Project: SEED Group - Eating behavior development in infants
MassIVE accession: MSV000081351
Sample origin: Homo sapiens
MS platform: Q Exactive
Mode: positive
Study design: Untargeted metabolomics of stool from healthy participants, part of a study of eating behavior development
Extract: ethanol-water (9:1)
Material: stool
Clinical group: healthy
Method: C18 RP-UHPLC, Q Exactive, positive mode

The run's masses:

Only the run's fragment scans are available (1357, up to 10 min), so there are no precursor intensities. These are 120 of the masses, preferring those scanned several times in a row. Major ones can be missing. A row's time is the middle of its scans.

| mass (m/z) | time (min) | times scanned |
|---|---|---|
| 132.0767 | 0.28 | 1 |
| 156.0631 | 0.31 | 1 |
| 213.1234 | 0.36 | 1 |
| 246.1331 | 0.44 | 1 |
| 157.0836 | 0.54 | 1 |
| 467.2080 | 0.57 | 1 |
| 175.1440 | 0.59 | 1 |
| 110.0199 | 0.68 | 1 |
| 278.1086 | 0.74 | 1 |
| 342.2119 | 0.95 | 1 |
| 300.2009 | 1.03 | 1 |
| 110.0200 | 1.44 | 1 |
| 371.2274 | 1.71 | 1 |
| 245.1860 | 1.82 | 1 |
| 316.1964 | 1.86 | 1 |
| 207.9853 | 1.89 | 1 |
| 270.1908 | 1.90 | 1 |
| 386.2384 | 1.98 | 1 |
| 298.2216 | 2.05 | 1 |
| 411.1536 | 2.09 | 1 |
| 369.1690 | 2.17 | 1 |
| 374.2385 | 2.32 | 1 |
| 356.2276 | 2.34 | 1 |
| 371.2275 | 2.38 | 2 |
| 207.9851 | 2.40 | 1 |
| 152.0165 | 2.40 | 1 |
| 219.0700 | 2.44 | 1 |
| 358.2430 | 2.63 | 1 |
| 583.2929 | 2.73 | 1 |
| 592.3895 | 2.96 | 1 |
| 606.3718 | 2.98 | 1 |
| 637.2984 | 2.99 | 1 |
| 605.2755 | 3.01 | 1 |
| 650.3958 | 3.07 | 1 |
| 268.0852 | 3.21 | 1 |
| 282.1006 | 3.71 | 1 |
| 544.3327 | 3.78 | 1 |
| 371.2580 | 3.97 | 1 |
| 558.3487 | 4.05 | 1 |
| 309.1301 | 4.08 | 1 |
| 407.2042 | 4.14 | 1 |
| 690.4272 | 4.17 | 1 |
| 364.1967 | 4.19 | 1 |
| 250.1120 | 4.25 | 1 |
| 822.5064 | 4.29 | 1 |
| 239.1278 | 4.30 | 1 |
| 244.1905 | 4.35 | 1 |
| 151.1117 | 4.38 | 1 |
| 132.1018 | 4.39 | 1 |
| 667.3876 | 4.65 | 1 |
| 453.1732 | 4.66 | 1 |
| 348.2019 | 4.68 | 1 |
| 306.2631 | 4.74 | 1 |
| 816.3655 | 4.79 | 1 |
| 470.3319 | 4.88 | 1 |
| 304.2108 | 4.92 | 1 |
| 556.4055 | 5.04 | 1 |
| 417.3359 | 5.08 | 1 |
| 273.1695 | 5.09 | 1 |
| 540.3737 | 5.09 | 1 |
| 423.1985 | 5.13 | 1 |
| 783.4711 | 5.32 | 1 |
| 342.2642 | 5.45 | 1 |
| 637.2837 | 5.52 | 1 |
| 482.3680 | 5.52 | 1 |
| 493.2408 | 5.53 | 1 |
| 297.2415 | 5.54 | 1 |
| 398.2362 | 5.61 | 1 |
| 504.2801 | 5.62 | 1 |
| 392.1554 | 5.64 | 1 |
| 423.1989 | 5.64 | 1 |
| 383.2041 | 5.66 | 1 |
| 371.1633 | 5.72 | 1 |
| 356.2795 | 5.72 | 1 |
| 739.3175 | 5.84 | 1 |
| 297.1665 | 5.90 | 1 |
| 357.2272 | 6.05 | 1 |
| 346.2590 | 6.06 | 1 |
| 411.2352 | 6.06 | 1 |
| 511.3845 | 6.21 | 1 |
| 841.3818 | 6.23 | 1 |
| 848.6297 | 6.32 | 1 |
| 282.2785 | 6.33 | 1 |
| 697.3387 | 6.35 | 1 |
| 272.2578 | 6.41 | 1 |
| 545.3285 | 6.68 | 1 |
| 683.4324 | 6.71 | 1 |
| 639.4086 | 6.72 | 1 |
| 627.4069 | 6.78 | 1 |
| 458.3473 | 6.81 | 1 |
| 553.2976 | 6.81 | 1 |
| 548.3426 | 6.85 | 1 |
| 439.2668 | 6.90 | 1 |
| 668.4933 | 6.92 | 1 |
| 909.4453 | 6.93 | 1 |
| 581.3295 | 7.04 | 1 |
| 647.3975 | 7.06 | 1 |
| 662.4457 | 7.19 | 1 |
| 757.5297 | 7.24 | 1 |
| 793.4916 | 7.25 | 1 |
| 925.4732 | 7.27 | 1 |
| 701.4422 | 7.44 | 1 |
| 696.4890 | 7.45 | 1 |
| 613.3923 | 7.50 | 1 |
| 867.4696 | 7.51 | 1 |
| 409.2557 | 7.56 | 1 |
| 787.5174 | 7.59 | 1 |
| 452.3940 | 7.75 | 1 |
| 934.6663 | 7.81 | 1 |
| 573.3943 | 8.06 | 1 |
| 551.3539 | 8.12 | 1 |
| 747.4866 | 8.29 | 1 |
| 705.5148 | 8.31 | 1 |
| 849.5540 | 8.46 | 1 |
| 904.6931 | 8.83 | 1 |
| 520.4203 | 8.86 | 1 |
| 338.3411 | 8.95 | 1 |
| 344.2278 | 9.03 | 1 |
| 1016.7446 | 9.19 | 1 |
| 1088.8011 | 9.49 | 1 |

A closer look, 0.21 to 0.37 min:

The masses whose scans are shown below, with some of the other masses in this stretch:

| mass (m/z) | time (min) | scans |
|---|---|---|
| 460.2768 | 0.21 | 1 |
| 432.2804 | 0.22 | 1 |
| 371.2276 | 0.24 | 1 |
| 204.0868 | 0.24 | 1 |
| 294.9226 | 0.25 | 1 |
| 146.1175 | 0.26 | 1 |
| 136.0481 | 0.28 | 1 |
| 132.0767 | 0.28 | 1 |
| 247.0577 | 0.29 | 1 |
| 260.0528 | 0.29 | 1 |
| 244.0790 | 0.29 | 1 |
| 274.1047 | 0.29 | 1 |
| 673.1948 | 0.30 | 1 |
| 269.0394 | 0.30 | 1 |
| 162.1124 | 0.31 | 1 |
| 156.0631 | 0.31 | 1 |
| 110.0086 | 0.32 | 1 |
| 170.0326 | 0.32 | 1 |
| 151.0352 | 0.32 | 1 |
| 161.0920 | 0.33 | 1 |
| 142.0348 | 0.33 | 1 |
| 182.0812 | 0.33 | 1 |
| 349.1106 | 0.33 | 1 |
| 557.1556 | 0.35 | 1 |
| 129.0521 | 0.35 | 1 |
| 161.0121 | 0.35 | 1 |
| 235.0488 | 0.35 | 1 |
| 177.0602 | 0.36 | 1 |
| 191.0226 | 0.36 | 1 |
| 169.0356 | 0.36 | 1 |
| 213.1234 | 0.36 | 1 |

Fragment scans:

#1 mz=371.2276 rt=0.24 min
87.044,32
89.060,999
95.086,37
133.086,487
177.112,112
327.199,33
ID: Octaethylene glycol, OCCOCCOCCOCCOCCOCCOCCOCCO; C16H34O9, [M+H]+. No standard was run. Class: Organooxygen compounds.
Annotated peaks: m/z 177.112 C8H17O4+ from *CCOCCOCCOCCO | m/z 89.060 C4H9O2+ from *CCOCCO
Ranked candidates for C16H34O9 [M+H]+: Octaethylene glycol, OCCOCCOCCOCCOCCOCCOCCOCCO 0.92 | not listed 0.08

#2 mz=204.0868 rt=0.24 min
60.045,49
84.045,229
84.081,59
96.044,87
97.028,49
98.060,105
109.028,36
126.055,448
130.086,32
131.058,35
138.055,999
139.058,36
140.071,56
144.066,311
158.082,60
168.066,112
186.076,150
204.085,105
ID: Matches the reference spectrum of N-acetylglucosamine. Formula C8H15NO6, ion [M+H-H2O]+, structure CC(=O)NC1C(O)OC(CO)C(O)C1O. Alternative with the same formula: N-Acetyl-D-Mannosamine (CC(O)=NC(C=O)C(O)C(O)C(O)CO).
Annotated peaks: m/z 204.085 C8H14NO5+ (precursor) | m/z 186.076 C8H12NO4+ (H2O lost) | m/z 168.066 C8H10NO3+ (2 H2O lost) | m/z 144.066 C6H10NO3+ (C2H4O2 lost) | m/z 138.055 C7H8NO2+ | m/z 126.055 C6H8NO2+ (C2H6O3 lost) | m/z 109.028 C6H5O2+ | m/z 98.060 C5H8NO+ (C3H6O4 lost) | m/z 97.028 C5H5O2+ (C3H9NO3 lost) | m/z 96.044 C5H6NO+ (C3H8O4 lost) | m/z 84.045 C4H6NO+ (C4H8O4 lost) | m/z 60.045 C2H6NO+ (C6H8O4 lost)

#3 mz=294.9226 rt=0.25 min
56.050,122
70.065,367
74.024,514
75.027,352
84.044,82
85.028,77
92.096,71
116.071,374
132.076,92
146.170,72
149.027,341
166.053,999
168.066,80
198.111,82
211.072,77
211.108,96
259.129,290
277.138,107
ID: Likely inorganic or metal-containing ion. This scan alone may not settle the call.

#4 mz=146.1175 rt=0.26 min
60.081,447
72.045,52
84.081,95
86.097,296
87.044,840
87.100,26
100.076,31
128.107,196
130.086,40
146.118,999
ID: Ion formula C7H16NO2+; adduct and structure open.
Annotated peaks: m/z 146.118 C7H16NO2+ (precursor) | m/z 130.086 C6H12NO2+ (CH4 lost) | m/z 128.107 C7H14NO+ (H2O lost) | m/z 87.044 C4H7O2+ (C3H9N lost) | m/z 86.097 C5H12N+ (C2H4O2 lost) | m/z 84.081 C5H10N+ (C2H6O2 lost) | m/z 72.045 C3H6NO+ (C4H10O lost) | m/z 60.081 C3H10N+ (C4H6O2 lost)

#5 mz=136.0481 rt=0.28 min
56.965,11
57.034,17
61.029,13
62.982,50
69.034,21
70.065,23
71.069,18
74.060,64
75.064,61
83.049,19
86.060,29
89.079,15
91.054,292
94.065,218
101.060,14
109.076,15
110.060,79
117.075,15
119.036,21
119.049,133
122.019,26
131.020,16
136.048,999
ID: Ion formula C4H7N3NaO+; adduct and structure open. This ion alone may not settle the call.

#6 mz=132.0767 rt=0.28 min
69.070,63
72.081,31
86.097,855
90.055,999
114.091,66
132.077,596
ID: [M+H]+ of C4H9N3O2, probably Creatine, CN(CC(=O)O)C(=N)N. Class: Carboxylic acids and derivatives.
Annotated peaks: m/z 132.077 C4H10N3O2+ (precursor) | m/z 90.055 C3H8NO2+ (CH2N2 lost)
Ranked candidates for C4H9N3O2 [M+H]+: Creatine, CN(CC(=O)O)C(=N)N 0.87 | not listed 0.13

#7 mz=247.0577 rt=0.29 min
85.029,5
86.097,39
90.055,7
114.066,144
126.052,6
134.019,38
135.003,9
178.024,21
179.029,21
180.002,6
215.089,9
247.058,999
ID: Fragments with one fitting formula: 114.066 C4H8N3O+, 86.097 C5H12N+.

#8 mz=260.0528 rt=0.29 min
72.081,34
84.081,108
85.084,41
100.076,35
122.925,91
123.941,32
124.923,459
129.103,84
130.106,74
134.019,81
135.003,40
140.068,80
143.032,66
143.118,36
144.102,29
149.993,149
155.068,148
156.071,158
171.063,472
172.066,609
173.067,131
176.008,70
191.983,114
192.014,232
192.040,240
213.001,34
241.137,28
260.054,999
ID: Tentative composition C8H15KNO6+. This ion alone may not settle the call.

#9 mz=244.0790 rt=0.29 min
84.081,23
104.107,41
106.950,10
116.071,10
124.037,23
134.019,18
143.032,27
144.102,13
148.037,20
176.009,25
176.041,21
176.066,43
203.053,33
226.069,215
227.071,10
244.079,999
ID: Likely formula C8H15NO6 ([M+Na]+, ion C8H15NNaO6+).
Annotated peaks: m/z 244.079 C8H15NNaO6+ (precursor) | m/z 226.069 C8H13NNaO5+ (H2O lost) | m/z 203.053 C6H12NaO6+ (C2H3N lost) | m/z 143.032 C4H8NaO4+ (C4H7NO2 lost) | m/z 124.037 C4H7NNaO2+ (C4H8O4 lost) | m/z 116.071 C5H10NO2+ (C3H5NaO4 lost) | m/z 104.107 C5H14NO+ (C3HNaO5 lost) | m/z 84.081 C5H10N+ (C3H5NaO6 lost)

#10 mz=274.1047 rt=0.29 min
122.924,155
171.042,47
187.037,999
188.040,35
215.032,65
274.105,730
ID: Tentative composition C13H17NNaO4+.
Annotated peaks: m/z 274.105 C13H17NNaO4+ (precursor) | m/z 215.032 C10H8NaO4+ (C3H9N lost) | m/z 187.037 C9H8NaO3+ (C4H9NO lost) | m/z 171.042 C9H8NaO2+ (C4H9NO2 lost)

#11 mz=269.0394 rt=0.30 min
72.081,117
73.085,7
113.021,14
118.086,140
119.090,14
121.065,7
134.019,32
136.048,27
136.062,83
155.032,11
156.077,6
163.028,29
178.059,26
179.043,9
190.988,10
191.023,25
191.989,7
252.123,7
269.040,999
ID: No confident match or formula.

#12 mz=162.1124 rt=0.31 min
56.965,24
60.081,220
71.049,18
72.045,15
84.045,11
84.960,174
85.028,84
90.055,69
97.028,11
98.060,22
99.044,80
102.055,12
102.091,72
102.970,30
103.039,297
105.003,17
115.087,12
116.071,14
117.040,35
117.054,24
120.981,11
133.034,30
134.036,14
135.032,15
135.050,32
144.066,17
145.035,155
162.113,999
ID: Ion formula C7H16NO3+; adduct and structure open.
Annotated peaks: m/z 162.113 C7H16NO3+ (precursor) | m/z 117.054 C5H9O3+ (C2H7N lost) | m/z 116.071 C5H10NO2+ (C2H6O lost) | m/z 103.039 C4H7O3+ (C3H9N lost) | m/z 102.091 C5H12NO+ (C2H4O2 lost) | m/z 102.055 C4H8NO2+ (C3H8O lost) | m/z 99.044 C5H7O2+ | m/z 98.060 C5H8NO+ | m/z 90.055 C3H8NO2+ (C4H8O lost) | m/z 85.028 C4H5O2+ | m/z 72.045 C3H6NO+ (C4H10O2 lost) | m/z 71.049 C4H7O+ (C3H9NO2 lost) | m/z 60.081 C3H10N+ (C4H6O3 lost)

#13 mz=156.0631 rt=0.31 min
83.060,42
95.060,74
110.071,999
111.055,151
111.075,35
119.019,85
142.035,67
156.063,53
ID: Tentative composition C5H11NNaO3+.

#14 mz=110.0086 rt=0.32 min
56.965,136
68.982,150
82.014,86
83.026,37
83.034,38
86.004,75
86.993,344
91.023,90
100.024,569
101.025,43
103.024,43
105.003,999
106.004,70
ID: Probably not a sample metabolite as such: magnesium adduct ion, MgC3H4NO2+.

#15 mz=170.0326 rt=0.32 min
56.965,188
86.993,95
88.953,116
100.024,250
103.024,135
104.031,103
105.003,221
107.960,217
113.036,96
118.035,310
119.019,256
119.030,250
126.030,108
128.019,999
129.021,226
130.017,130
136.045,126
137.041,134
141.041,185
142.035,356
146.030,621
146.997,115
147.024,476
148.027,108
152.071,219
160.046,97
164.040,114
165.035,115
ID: Comes out with scan 6, and the two masses fit one molecule, C4H9N3O2, as [M+H]+ there and [M+K]+ here. That would make the ion C4H9KN3O2+.

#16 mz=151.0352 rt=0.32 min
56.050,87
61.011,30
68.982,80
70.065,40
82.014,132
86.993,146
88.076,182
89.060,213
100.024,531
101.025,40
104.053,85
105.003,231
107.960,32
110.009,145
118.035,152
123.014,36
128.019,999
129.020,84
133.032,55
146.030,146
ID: Probably not a sample metabolite as such: magnesium adduct ion, MgC5H7N2O2+.

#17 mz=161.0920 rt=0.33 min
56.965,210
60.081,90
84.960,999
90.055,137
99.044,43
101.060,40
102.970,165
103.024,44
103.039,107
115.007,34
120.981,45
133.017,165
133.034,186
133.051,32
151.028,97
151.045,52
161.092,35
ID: Likely formula C6H12N2O3 ([M+H]+, ion C6H13N2O3+). Much of the strong signal is not assigned to this ion.

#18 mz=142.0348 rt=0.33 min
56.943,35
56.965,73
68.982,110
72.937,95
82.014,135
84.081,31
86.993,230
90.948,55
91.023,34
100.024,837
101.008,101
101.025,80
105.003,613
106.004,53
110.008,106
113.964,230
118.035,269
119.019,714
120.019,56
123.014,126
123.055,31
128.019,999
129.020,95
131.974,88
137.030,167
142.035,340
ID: Probably not a sample metabolite as such: magnesium adduct ion, MgC4H8NO3+.

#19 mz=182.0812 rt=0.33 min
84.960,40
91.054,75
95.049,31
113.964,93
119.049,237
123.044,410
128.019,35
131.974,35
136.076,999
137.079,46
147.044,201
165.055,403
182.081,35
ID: Neutral formula C9H11NO3 ([M+H]+); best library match Tyrosine, SMILES NC(Cc1ccc(O)cc1)C(=O)O.
Annotated peaks: m/z 182.081 C9H12NO3+ (precursor) | m/z 165.055 C9H9O3+ (NH3 lost) | m/z 147.044 C9H7O2+ (H2O + NH3 lost) | m/z 136.076 C8H10NO+ (CH2O2 lost) | m/z 123.044 C7H7O2+ (C2H5NO lost) | m/z 119.049 C8H7O+ (CH5NO2 lost) | m/z 95.049 C6H7O+ (C3H5NO2 lost) | m/z 91.054 C7H7+ (C2H5NO3 lost)

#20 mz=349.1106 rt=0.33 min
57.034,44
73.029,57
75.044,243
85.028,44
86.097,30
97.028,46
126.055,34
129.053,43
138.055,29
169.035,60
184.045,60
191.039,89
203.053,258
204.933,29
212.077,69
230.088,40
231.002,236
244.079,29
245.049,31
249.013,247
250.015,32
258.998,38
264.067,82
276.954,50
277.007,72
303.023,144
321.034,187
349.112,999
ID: Mass differences fit C6H10O4 to 203.053. Fragments with one fitting formula: 138.055 C7H8NO2+, 126.055 C6H8NO2+, 97.028 C5H5O2+, 86.097 C5H12N+, 85.028 C4H5O2+, 75.044 C3H7O2+, 73.029 C3H5O2+, 57.034 C3H5O+.

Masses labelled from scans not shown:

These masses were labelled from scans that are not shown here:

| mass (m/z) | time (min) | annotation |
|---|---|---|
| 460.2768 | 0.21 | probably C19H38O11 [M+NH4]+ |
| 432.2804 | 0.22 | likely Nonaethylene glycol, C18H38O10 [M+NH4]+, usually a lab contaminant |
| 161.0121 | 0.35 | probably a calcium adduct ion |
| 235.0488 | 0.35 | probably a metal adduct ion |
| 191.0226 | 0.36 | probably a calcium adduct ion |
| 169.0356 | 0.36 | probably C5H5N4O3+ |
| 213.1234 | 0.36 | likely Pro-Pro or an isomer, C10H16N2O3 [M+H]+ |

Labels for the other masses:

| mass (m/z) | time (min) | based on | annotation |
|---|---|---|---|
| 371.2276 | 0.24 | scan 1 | Octaethylene glycol, C16H34O9 [M+H]+, usually a lab contaminant |
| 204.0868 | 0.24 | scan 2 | putatively N-acetylglucosamine or an isomer, C8H15NO6 [M+H-H2O]+ |
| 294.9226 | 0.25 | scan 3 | probably an inorganic or metal-containing ion |
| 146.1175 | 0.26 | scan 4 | C7H16NO2+ |
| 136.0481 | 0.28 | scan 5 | probably C4H7N3NaO+ |
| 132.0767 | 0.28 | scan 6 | likely Creatine, C4H9N3O2 [M+H]+ |
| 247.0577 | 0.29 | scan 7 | unlabelled |
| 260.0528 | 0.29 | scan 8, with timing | probably [M+K]+ of the molecule that gives 244.0790 (C8H15NO6) |
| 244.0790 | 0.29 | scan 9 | probably C8H15NO6 [M+Na]+ |
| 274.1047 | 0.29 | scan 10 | tentatively C13H17NNaO4+ |
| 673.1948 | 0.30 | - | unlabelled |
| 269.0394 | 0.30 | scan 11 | unlabelled |
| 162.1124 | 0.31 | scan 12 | C7H16NO3+ |
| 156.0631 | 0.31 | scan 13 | tentatively C5H11NNaO3+ |
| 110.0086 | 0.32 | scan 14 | probably a magnesium adduct ion |
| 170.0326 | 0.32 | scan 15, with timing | probably [M+K]+ of the molecule that gives 132.0767 (likely Creatine) |
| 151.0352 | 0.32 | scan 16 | probably a magnesium adduct ion |
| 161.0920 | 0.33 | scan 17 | probably C6H12N2O3 [M+H]+ (the spectrum may be mixed) |
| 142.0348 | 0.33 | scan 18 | probably a magnesium adduct ion |
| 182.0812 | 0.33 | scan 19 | putatively Tyrosine, C9H11NO3 [M+H]+ |
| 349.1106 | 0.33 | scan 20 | unlabelled |
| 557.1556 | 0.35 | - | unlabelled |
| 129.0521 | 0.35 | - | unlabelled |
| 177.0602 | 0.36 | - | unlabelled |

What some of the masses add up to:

- At 0.28 min, 2 masses probably come from one molecule, likely Creatine (C4H9N3O2): 132.0767 [M+H]+ and 170.0326 [M+K]+.
- At 0.29 min, 2 masses probably come from one molecule, C8H15NO6: 244.0790 [M+Na]+ and 260.0528 [M+K]+.